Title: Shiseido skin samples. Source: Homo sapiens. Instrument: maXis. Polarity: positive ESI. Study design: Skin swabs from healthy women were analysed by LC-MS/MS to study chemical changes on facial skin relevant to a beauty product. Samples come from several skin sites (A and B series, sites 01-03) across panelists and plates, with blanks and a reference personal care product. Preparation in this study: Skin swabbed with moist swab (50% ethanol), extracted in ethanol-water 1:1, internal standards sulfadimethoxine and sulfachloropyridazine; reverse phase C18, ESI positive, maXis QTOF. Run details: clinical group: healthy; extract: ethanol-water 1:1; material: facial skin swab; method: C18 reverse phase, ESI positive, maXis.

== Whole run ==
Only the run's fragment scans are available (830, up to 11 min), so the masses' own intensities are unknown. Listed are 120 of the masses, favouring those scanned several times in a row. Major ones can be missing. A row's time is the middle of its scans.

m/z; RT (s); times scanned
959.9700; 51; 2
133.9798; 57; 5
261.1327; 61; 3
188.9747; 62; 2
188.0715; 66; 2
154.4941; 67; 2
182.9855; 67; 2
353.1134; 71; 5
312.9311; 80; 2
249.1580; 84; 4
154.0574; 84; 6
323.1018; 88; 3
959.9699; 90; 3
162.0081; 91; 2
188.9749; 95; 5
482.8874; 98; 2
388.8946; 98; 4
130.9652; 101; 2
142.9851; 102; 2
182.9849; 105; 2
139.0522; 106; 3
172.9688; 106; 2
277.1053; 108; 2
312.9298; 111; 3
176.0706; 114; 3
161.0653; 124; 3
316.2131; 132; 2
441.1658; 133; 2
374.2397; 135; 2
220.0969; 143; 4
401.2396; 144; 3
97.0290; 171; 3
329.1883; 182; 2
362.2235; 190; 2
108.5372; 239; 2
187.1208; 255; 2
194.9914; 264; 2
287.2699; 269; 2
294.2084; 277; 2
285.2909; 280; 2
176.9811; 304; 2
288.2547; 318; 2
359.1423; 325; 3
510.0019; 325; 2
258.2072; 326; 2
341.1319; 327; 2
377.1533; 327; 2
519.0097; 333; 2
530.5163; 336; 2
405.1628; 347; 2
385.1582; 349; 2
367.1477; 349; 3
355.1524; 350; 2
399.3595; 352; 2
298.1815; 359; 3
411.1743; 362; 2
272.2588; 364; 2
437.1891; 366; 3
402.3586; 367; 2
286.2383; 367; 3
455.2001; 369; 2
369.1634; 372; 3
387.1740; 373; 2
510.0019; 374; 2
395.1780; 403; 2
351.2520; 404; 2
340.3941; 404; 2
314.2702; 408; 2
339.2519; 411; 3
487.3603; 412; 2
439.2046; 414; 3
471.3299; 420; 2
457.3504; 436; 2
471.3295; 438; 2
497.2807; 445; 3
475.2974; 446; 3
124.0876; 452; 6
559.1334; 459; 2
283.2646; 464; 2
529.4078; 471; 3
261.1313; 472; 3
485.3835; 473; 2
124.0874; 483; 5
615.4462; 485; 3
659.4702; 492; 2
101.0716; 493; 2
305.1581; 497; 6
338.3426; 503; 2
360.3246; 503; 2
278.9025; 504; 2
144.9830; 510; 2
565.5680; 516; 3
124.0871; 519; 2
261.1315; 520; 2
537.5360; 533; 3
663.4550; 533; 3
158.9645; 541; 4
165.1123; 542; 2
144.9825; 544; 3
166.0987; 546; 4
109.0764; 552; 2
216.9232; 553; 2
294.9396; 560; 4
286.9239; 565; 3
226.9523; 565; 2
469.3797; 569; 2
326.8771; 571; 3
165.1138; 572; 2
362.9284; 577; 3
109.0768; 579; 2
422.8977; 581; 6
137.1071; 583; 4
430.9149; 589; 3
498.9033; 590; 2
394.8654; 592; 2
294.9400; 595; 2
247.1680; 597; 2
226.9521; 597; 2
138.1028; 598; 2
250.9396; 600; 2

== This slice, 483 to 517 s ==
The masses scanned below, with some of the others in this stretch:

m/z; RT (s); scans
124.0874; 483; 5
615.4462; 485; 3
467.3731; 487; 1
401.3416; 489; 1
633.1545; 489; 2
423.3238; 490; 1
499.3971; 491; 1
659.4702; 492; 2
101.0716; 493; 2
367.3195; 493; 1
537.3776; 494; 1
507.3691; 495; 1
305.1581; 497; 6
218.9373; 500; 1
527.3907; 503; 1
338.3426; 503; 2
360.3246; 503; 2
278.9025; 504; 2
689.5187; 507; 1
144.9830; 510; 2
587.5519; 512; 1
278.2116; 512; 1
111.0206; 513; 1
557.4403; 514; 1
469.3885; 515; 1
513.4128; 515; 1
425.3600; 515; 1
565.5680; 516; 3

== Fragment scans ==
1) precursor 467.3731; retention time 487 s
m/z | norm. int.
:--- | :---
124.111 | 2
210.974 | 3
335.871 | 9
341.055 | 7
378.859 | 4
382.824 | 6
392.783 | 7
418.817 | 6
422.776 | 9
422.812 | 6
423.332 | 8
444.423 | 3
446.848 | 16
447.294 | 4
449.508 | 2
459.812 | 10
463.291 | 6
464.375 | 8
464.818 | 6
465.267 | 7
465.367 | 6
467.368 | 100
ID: Tentative composition C26H52NaO5+. This ion alone may not settle the call.

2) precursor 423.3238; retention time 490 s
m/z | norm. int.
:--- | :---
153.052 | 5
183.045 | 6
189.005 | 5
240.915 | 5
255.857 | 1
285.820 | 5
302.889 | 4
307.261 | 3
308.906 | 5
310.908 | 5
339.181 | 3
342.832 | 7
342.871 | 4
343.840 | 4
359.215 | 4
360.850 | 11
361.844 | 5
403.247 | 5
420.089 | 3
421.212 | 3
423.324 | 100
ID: Tentative composition C27H44NaO2+. This ion alone may not settle the call.

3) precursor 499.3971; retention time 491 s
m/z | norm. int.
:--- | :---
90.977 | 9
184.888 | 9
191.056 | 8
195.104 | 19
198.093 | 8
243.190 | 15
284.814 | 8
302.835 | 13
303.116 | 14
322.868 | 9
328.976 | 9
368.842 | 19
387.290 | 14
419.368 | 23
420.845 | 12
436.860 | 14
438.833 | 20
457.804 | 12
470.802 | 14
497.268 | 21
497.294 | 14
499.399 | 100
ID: Composition C27H56NaO6+; not identified further. This ion alone may not settle the call.

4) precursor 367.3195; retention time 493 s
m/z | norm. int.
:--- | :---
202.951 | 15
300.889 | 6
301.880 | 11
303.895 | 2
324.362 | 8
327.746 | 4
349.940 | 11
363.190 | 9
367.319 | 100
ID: Tentative composition C21H44NaO3+. This ion alone may not settle the call.

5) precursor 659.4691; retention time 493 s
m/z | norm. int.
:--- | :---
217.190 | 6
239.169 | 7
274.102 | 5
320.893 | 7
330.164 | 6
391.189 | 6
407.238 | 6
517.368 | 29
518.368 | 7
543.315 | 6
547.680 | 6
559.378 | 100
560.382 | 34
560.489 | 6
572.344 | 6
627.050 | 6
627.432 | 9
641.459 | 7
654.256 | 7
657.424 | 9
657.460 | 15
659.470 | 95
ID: [M+Na]+ of C34H68O10; a weak lead is CCCCCCCCCCCCCCCCCC(=O)OCCOCCOCCOCCOCCOCCOCCOCCO or something close to it. This ion alone may not settle the call.
Peak assignments:
  517.368: C26H54NaO8+ (C8H14O2 lost)
  559.378: C28H56NaO9+ (C6H12O lost)
  641.459: C34H66NaO9+ (H2O lost)
  659.470: precursor

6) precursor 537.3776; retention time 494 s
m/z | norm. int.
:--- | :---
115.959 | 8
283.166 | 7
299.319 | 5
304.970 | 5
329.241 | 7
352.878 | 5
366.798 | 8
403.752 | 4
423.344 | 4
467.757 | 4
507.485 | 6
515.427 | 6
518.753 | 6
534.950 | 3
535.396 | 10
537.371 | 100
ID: Composition C29H54NaO7+; not identified further. This ion alone may not settle the call.

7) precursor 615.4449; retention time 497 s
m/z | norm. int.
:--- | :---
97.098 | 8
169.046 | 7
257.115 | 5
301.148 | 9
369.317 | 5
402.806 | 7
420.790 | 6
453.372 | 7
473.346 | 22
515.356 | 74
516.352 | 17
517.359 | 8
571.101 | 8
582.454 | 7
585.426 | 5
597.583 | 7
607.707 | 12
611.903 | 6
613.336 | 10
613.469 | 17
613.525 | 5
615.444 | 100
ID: Tentative composition C32H64NaO9+. This ion alone may not settle the call.
Peak assignments:
  169.046: C6H10NaO4+
  301.148: C11H25O9+
  515.356: C26H52NaO8+ (C6H12O lost)
  615.444: precursor

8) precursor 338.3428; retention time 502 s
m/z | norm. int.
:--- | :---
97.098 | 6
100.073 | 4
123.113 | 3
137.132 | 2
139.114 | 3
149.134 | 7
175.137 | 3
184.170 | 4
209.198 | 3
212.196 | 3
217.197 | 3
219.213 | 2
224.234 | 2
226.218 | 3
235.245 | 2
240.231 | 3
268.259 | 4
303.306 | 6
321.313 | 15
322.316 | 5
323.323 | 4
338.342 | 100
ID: Likely the lipid FA 22:1 amide (C22H43NO, [M+H]+).

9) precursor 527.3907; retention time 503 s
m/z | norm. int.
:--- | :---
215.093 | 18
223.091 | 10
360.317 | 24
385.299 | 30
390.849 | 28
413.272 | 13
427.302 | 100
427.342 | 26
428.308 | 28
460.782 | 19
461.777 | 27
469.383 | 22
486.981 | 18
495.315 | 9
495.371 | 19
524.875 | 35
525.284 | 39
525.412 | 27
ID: Tentative composition C28H56NaO7+. This ion alone may not settle the call.

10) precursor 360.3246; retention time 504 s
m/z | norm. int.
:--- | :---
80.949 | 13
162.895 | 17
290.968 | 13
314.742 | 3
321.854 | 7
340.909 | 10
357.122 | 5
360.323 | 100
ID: Appears at about the same time as scan 8, and together they fit one molecule, C22H43NO, as [M+H]+ there and [M+Na]+ here. That would make the ion C22H43NNaO+.

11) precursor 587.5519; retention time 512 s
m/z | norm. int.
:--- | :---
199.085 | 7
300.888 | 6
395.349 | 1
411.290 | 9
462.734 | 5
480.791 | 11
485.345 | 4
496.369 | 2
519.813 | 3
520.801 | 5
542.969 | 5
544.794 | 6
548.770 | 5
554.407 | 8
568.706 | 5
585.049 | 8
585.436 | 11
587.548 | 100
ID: Composition C36H72N2NaO2+; not identified further. This ion alone may not settle the call.

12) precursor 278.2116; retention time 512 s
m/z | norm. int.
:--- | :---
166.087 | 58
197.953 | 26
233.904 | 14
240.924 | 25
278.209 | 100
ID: [M+H]+ of C17H27NO2; a weak lead is 2-Ethylhexyl 4-(dimethylamino)benzoate, CCCCC(CC)COC(=O)c1ccc(N(C)C)cc1 or something close to it.

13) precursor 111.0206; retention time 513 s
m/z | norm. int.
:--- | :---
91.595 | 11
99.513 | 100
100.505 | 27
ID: Tentative composition C2H8O3P+. A better scan would help confirm this. Much of the strong signal is not assigned to this ion.

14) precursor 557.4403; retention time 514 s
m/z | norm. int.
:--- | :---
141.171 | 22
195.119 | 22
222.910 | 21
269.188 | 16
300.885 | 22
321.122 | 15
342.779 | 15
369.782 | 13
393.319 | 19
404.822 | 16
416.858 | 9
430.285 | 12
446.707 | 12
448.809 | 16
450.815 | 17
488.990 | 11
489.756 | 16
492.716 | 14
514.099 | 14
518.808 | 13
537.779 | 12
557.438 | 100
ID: Tentative composition C30H62NaO7+. This ion alone may not settle the call. Much of the strong signal is not assigned to this ion.

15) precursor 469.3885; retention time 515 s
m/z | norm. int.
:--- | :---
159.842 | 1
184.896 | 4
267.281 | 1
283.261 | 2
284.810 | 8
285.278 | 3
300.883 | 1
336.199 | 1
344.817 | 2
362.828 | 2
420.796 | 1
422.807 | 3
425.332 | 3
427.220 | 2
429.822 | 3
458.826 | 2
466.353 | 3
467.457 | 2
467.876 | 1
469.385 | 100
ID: Tentative composition C26H54NaO5+. This ion alone may not settle the call.

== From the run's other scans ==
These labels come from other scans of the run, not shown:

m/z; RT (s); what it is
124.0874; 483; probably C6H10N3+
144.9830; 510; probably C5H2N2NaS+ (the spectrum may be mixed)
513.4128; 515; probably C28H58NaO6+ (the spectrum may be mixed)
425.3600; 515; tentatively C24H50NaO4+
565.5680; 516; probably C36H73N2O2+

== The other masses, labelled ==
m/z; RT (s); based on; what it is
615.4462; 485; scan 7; tentatively C32H64NaO9+
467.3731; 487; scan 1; tentatively C26H52NaO5+
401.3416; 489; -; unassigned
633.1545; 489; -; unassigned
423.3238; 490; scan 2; tentatively C27H44NaO2+
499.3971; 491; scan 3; probably C27H56NaO6+
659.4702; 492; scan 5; tentatively CCCCCCCCCCCCCCCCCC(=O)OCCOCCOCCOCCOCCOCCOCCOCCO or an isomer, C34H68O10 [M+Na]+, usually a lab contaminant
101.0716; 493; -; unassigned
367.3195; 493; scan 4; tentatively C21H44NaO3+
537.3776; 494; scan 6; probably C29H54NaO7+
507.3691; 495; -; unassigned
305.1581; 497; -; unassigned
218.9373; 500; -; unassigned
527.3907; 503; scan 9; tentatively C28H56NaO7+
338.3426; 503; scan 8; likely FA 22:1 amide, C22H43NO [M+H]+, usually a lab contaminant
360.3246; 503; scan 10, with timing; probably [M+Na]+ of the molecule that gives 338.3426 (likely FA 22:1 amide), usually a lab contaminant
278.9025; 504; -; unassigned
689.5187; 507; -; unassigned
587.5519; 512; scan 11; probably C36H72N2NaO2+
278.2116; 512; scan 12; tentatively 2-Ethylhexyl 4-(dimethylamino)benzoate or an isomer, C17H27NO2 [M+H]+
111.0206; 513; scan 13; tentatively C2H8O3P+ (the spectrum may be mixed)
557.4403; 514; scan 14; tentatively C30H62NaO7+ (the spectrum may be mixed)
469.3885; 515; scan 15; tentatively C26H54NaO5+

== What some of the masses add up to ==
- At 503 s, 2 masses probably come from one molecule, likely FA 22:1 amide (C22H43NO), usually a lab contaminant: 338.3426 [M+H]+ and 360.3246 [M+Na]+.